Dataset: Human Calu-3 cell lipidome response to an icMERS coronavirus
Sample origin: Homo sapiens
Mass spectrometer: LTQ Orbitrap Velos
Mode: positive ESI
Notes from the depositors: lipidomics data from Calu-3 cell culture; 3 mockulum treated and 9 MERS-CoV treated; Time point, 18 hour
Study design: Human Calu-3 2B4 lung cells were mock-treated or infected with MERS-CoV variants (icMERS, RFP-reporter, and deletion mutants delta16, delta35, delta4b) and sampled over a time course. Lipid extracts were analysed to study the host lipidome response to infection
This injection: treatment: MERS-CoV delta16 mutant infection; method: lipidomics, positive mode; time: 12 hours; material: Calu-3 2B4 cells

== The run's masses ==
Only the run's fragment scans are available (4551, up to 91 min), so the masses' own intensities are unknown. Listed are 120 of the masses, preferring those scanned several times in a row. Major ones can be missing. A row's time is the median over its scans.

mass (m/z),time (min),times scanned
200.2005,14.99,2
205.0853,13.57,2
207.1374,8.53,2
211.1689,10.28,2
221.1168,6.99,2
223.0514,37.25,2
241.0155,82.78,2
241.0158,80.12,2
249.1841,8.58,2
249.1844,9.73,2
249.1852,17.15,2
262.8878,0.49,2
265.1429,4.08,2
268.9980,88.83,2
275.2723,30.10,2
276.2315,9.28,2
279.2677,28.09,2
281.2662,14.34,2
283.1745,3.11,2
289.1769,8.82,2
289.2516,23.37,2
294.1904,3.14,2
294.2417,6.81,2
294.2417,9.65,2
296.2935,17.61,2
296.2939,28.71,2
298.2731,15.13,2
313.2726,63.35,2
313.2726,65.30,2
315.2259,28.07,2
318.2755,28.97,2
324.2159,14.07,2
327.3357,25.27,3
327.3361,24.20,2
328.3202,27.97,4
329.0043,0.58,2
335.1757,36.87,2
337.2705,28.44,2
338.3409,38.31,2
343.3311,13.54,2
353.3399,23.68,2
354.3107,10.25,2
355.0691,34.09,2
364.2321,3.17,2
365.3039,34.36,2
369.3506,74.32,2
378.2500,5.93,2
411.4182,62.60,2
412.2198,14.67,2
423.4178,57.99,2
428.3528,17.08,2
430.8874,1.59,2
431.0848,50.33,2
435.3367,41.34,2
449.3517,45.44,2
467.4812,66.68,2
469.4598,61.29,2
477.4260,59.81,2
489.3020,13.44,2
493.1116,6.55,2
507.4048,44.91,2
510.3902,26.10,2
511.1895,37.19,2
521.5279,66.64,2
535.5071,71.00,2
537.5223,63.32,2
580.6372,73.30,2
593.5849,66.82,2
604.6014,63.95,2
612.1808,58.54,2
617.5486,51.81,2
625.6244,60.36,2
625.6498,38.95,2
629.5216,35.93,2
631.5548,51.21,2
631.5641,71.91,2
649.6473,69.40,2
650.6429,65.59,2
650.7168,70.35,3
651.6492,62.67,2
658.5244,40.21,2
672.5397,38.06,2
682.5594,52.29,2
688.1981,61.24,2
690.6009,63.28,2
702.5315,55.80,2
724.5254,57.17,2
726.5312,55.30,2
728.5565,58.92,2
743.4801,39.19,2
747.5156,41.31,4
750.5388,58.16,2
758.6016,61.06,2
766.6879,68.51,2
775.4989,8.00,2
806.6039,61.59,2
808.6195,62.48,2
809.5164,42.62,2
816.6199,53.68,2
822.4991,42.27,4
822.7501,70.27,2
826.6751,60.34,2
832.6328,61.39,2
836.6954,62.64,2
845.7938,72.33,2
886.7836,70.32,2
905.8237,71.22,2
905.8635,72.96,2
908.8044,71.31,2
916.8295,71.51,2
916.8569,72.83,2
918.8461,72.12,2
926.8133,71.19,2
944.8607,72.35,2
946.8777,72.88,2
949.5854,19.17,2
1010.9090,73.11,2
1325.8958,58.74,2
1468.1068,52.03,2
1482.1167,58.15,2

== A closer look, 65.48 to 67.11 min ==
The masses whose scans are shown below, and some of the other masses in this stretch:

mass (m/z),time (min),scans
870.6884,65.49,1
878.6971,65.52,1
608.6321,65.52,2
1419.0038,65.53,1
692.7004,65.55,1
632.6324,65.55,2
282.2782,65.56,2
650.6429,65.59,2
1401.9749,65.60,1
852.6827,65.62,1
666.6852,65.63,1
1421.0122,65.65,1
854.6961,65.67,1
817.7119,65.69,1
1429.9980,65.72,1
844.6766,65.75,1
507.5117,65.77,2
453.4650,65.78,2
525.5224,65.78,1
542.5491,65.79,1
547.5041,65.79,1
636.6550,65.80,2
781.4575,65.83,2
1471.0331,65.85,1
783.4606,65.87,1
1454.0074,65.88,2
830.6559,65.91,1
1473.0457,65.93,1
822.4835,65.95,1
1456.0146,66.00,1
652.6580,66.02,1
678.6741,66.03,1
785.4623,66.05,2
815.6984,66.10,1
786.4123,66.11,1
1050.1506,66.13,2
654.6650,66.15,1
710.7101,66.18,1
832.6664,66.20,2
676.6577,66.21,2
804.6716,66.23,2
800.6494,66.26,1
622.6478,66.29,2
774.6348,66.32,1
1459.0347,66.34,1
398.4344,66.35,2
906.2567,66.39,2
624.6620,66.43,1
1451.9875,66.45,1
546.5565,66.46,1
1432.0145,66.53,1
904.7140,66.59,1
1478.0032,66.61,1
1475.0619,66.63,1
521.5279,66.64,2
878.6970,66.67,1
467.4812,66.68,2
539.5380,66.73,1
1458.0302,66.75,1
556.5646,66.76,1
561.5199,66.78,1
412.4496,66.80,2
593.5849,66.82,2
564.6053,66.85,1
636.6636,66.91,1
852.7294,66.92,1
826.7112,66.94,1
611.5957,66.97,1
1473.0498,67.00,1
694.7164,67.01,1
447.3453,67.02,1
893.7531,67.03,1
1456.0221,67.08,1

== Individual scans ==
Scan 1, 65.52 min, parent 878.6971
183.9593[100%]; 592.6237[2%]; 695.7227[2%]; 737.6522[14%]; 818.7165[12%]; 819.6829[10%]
Tentative composition C52H97NO7P+. Some main peaks are unassigned, so the spectrum may be mixed.

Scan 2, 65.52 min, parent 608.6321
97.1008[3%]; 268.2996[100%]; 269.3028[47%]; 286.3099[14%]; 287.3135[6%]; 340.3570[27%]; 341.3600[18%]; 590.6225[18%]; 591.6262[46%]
Ion C40H82NO2+, likely [M+H]+ of C40H81NO2; structure open.
Ranked candidates for C40H81NO2 [M+H]+: N-[(2S,3R)-3-hydroxyoctadecan-2-yl]docosanamide, CCCCCCCCCCCCCCCCCCCCCC(=O)NC(C)C(O)CCCCCCCCCCCCCCC: 22%; CCCCCCCCCCCCCCCCCCCCCC(=O)NC(CO)CCCCCCCCCCCCCCCC (in silico): 3%; not listed: 75%
Assigned peaks: m/z 268.2996 C18H38N+; m/z 286.3099 C18H40NO+; m/z 340.3570 C22H46NO+; m/z 590.6225 C40H80NO+ loss of H2O

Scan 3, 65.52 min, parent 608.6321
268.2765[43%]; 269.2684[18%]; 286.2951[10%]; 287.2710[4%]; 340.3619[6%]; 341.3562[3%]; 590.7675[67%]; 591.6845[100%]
Tentative composition C40H82NO2+. Some main peaks are unassigned, so the spectrum may be mixed.

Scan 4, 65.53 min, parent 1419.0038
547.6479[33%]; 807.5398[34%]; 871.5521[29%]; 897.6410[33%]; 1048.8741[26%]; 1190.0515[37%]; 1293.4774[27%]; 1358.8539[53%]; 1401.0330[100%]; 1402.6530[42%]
Tentative composition C77H146NO17P2+. A better scan would help confirm this. Some main peaks are unassigned, so the spectrum may be mixed.

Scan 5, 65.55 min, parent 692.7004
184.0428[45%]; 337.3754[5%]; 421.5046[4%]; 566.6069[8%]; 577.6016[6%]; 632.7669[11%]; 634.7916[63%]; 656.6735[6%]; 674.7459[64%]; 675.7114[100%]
Reads as inorganic or metal-containing ion.

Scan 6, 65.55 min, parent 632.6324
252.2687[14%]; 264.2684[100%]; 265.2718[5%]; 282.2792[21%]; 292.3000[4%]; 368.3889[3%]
Level 3: Cer 18:1;O2/24:0 | C42H83NO3 | [M+H-H2O]+.
Assigned peaks: m/z 252.2687 C17H34N+; m/z 264.2684 C18H34N+; m/z 282.2792 C18H36NO+; m/z 292.3000 C20H38N+

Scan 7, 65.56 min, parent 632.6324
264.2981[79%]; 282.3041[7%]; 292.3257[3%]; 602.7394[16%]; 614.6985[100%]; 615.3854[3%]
The ion is C42H82NO2+. A better scan would help confirm this. Some main peaks are unassigned, so the spectrum may be mixed.

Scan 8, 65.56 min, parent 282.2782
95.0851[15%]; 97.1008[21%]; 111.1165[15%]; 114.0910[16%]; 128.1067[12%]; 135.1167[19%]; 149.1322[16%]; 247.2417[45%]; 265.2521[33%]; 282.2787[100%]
Lipid FA 18:1 amide (C18H35NO, [M+H]+), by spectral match.
Assigned peaks: m/z 95.0851 C7H11+ loss of C11H25NO; m/z 97.1008 C7H13+ loss of C11H23NO; m/z 111.1165 C8H15+ loss of C10H21NO; m/z 114.0910 C6H12NO+ loss of C12H24; m/z 128.1067 C7H14NO+ loss of C11H22; m/z 135.1167 C10H15+; m/z 149.1322 C11H17+; m/z 247.2417 C18H31+ loss of H2O + NH3; m/z 265.2521 C18H33O+ loss of NH3; m/z 282.2787 C18H36NO+ (precursor)

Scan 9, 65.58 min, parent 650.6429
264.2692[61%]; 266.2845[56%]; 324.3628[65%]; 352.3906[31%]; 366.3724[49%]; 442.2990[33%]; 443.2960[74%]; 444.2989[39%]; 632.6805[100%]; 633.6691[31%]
ceramide; Cer 18:1;O2/24:0; C42H83NO3; [M+H]+.
Assigned peaks: m/z 266.2845 C18H36N+; m/z 324.3628 C22H46N+; m/z 366.3724 C24H48NO+

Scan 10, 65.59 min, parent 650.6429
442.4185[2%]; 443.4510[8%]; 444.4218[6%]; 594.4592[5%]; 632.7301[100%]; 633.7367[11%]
The ion is C42H84NO3+. A better scan would help confirm this.

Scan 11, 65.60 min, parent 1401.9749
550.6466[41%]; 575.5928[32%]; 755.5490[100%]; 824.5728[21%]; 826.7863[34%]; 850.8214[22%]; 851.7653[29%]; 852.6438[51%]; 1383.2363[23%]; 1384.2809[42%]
Tentative composition C77H143O17P2+. Another ion of the same compound would help confirm this. Some main peaks are unassigned, so the spectrum may be mixed.

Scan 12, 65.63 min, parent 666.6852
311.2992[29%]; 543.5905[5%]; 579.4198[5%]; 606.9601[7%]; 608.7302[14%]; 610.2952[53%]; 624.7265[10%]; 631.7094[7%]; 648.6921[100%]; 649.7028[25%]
Reads as inorganic or metal-containing ion.

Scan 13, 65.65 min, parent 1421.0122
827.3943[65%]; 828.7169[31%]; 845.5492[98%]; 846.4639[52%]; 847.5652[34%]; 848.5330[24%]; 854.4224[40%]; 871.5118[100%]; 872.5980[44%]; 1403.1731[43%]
Tentative composition C77H146NO17P2+. What was isolated is the M+2 isotope of that ion.

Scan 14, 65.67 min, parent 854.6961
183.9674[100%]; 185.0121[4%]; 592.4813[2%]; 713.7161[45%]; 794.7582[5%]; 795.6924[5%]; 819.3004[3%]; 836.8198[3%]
Tentative composition C50H97NO7P+. A better scan would help confirm this. Some main peaks are unassigned, so the spectrum may be mixed.

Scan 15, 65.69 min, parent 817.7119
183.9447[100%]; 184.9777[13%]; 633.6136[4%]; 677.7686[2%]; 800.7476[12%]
Tentative composition C47H98N2O6P+. Another ion of the same compound would help confirm this. Some main peaks are unassigned, so the spectrum may be mixed.

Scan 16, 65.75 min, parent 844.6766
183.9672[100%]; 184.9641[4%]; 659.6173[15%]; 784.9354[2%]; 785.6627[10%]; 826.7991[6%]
Tentative composition C48H95NO8P+. A better scan would help confirm this. Some main peaks are unassigned, so the spectrum may be mixed.

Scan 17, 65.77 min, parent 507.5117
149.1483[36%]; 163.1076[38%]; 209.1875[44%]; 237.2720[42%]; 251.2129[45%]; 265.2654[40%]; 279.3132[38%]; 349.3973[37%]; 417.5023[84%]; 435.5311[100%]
Tentative composition C34H67O2+. A better scan would help confirm this.

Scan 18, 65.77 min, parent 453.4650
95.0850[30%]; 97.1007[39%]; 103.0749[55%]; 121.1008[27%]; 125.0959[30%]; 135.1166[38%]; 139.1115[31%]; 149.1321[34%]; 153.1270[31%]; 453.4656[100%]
Tentative composition C30H61O2+.
Assigned peaks: m/z 95.0850 C7H11+; m/z 97.1007 C7H13+; m/z 103.0749 C5H11O2+; m/z 121.1008 C9H13+; m/z 125.0959 C8H13O+; m/z 135.1166 C10H15+; m/z 139.1115 C9H15O+; m/z 149.1321 C11H17+; m/z 153.1270 C10H17O+; m/z 453.4656 C30H61O2+ (precursor)

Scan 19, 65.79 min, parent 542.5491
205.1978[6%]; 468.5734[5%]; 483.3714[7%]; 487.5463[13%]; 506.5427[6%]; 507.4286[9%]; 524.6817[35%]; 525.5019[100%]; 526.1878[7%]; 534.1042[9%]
Tentative composition C34H72NO3+. A better scan would help confirm this. Some main peaks are unassigned, so the spectrum may be mixed.

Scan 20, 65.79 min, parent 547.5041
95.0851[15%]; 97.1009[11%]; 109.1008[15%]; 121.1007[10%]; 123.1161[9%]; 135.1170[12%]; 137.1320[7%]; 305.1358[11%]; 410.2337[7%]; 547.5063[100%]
Tentative composition C34H68NaO3+. Another ion of the same compound would help confirm this.
Assigned peaks: m/z 95.0851 C7H11+; m/z 97.1009 C7H13+; m/z 109.1008 C8H13+; m/z 121.1007 C9H13+; m/z 123.1161 C9H15+; m/z 135.1170 C10H15+; m/z 137.1320 C10H17+; m/z 547.5063 C34H68NaO3+ (precursor)

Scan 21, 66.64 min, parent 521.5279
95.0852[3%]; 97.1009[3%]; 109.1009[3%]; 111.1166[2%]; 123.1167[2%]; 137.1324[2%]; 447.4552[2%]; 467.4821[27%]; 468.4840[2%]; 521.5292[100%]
Tentative composition C35H69O2+. Another ion of the same compound would help confirm this.
Assigned peaks: m/z 95.0852 C7H11+; m/z 97.1009 C7H13+; m/z 109.1009 C8H13+; m/z 111.1166 C8H15+; m/z 123.1167 C9H15+; m/z 137.1324 C10H17+; m/z 447.4552 C31H59O+ loss of C4H10O; m/z 467.4821 C31H63O2+ loss of C4H6; m/z 521.5292 C35H69O2+ (precursor)

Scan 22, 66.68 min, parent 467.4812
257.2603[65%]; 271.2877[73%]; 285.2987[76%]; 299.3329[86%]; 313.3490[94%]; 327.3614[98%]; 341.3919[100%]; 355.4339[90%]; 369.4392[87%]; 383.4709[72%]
Tentative composition C31H63O2+. A better scan would help confirm this. Some main peaks are unassigned, so the spectrum may be mixed.

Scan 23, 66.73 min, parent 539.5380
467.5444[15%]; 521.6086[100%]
Tentative composition C35H71O3+. Another ion of the same compound would help confirm this. Some main peaks are unassigned, so the spectrum may be mixed.

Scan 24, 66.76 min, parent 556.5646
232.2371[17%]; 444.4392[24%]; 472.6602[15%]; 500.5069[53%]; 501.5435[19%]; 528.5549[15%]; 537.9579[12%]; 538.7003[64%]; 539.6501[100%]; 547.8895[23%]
Tentative composition C35H74NO3+. A better scan would help confirm this.

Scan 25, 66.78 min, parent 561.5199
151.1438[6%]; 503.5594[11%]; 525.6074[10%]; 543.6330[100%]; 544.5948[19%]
Reads as inorganic or metal-containing ion.

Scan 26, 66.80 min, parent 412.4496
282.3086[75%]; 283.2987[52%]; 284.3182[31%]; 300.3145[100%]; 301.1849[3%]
Tentative composition C27H58NO+. A better scan would help confirm this. Some main peaks are unassigned, so the spectrum may be mixed.

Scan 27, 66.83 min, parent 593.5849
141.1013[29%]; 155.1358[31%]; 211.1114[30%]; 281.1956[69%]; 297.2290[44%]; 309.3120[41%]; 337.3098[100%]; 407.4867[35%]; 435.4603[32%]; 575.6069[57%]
Tentative composition C39H77O3+.

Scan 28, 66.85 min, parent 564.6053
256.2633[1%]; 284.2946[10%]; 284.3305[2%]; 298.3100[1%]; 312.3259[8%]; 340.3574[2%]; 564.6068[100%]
Ion C38H78NO+, likely [M+H]+ of C38H77NO; structure open.
Ranked candidates for C38H77NO [M+H]+: N-octadecylicosanamide, CCCCCCCCCCCCCCCCCCCC(=O)NCCCCCCCCCCCCCCCCCC: 28%; CCCCCCCCCCCCCCCCCCCCNC(=O)CCCCCCCCCCCCCCCCC (in silico): 8%; N-docosylhexadecanamide, CCCCCCCCCCCCCCCCCCCCCCNC(=O)CCCCCCCCCCCCCCC: 7%; not listed: 57%
Assigned peaks: m/z 256.2633 C16H34NO+; m/z 284.2946 C18H38NO+; m/z 284.3305 C19H42N+; m/z 298.3100 C19H40NO+; m/z 312.3259 C20H42NO+; m/z 340.3574 C22H46NO+; m/z 564.6068 C38H78NO+ (precursor)

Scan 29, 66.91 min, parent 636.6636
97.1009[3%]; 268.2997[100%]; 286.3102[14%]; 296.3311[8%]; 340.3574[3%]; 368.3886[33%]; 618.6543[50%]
Tentatively N-[(2S,3R)-3-hydroxyoctadecan-2-yl]tetracosanamide, CCCCCCCCCCCCCCCCCCCCCCCC(=O)NC(C)C(O)CCCCCCCCCCCCCCC or a related isomer (C42H85NO2, [M+H]+).
Assigned peaks: m/z 268.2997 C18H38N+; m/z 286.3102 C18H40NO+; m/z 296.3311 C20H42N+; m/z 368.3886 C24H50NO+; m/z 618.6543 C42H84NO+ loss of H2O

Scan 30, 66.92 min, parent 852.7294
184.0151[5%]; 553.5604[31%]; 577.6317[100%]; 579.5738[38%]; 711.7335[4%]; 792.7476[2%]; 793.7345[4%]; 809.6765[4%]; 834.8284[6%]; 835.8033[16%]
Tentative composition C51H98NO8+. A better scan would help confirm this.

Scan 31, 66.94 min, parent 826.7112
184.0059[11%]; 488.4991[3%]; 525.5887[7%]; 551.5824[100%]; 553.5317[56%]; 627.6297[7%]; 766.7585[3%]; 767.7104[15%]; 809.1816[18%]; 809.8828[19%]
The ion is C49H96NO8+. A better scan would help confirm this.

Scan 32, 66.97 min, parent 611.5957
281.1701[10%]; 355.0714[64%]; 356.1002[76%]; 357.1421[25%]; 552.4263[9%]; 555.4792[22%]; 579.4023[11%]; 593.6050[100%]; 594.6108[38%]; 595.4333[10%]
Tentative composition C39H79O4+. A better scan would help confirm this.

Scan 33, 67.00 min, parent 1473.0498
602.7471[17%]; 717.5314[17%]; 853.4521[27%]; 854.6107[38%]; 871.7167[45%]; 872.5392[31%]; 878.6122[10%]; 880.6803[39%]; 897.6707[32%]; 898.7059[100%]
Tentative composition C81H152NO17P2+. Some main peaks are unassigned, so the spectrum may be mixed.

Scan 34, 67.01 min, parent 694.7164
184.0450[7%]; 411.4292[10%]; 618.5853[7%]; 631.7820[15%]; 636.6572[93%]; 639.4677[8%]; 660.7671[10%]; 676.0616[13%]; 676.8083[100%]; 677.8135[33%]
Reads as inorganic or metal-containing ion.

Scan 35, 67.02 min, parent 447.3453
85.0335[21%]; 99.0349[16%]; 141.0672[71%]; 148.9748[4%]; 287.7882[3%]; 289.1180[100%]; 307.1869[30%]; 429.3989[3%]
Tentative composition C28H47O4+. A better scan would help confirm this. Some main peaks are unassigned, so the spectrum may be mixed.

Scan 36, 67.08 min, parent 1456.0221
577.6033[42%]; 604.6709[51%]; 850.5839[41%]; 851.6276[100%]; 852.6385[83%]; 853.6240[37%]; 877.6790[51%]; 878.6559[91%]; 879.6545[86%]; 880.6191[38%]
Tentative composition C81H149O17P2+. Another ion of the same compound would help confirm this. Some main peaks are unassigned, so the spectrum may be mixed.

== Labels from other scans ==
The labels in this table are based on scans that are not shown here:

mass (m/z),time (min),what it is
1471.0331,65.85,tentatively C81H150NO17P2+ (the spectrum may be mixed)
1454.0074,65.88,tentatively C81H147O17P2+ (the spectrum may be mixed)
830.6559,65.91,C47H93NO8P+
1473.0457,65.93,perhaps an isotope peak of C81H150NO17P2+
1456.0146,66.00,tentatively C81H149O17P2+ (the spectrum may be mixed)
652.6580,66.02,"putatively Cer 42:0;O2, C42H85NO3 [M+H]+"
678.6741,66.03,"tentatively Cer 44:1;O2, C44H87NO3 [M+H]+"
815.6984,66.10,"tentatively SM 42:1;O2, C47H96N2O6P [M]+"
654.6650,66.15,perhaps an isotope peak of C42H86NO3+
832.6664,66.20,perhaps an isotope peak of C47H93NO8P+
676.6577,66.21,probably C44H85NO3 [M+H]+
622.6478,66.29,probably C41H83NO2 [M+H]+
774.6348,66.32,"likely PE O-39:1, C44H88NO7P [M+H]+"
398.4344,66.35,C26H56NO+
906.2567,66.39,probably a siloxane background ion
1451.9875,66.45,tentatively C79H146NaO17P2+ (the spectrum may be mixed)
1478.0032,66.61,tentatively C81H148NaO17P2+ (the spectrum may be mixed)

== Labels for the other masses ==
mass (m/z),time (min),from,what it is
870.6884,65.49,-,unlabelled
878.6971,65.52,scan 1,tentatively C52H97NO7P+ (the spectrum may be mixed)
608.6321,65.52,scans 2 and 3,probably C40H81NO2 [M+H]+
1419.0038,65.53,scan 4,tentatively C77H146NO17P2+ (the spectrum may be mixed)
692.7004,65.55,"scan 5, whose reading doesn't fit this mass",unlabelled
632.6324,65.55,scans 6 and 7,"Cer 18:1;O2/24:0, C42H83NO3 [M+H-H2O]+"
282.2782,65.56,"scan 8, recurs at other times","putatively FA 18:1 amide, C18H35NO [M+H]+, usually a lab contaminant (perhaps background, or a peak's tail)"
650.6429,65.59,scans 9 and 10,"Cer 18:1;O2/24:0, C42H83NO3 [M+H]+"
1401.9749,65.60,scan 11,tentatively C77H143O17P2+ (the spectrum may be mixed)
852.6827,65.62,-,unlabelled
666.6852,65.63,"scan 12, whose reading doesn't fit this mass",unlabelled
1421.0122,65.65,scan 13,perhaps an isotope peak of C77H146NO17P2+
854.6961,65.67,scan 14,tentatively C50H97NO7P+ (the spectrum may be mixed)
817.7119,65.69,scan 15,tentatively C47H98N2O6P+ (the spectrum may be mixed)
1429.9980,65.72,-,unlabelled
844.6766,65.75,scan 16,tentatively C48H95NO8P+ (the spectrum may be mixed)
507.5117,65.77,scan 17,tentatively C34H67O2+
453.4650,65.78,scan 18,tentatively C30H61O2+
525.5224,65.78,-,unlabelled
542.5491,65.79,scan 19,tentatively C34H72NO3+ (the spectrum may be mixed)
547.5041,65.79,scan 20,tentatively C34H68NaO3+
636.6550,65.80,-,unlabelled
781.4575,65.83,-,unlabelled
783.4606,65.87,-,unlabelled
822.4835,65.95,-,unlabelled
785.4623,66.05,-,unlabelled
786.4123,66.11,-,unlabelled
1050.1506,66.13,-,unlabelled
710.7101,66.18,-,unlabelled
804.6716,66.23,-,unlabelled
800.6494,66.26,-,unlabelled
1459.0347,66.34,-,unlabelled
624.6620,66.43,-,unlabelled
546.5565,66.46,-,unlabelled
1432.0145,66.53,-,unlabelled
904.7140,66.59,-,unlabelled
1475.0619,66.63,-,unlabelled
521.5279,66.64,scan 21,tentatively C35H69O2+
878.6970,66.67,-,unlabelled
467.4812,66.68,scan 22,tentatively C31H63O2+ (the spectrum may be mixed)
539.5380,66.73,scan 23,tentatively C35H71O3+ (the spectrum may be mixed)
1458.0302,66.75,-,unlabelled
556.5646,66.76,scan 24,tentatively C35H74NO3+
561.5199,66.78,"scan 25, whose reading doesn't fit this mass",unlabelled
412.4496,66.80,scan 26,tentatively C27H58NO+ (the spectrum may be mixed)
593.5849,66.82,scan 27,tentatively C39H77O3+
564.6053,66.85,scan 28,probably C38H77NO [M+H]+
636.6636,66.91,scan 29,"tentatively N-[(2S,3R)-3-hydroxyoctadecan-2-yl]tetracosanamide or an isomer, C42H85NO2 [M+H]+"
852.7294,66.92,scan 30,tentatively C51H98NO8+
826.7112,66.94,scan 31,probably C49H96NO8+
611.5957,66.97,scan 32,tentatively C39H79O4+
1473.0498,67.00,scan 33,tentatively C81H152NO17P2+ (the spectrum may be mixed)
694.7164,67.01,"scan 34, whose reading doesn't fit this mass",unlabelled
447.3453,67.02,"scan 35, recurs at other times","tentatively C28H47O4+ (the spectrum may be mixed) (perhaps background, or a peak's tail)"
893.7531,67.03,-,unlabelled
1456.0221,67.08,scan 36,tentatively C81H149O17P2+ (the spectrum may be mixed)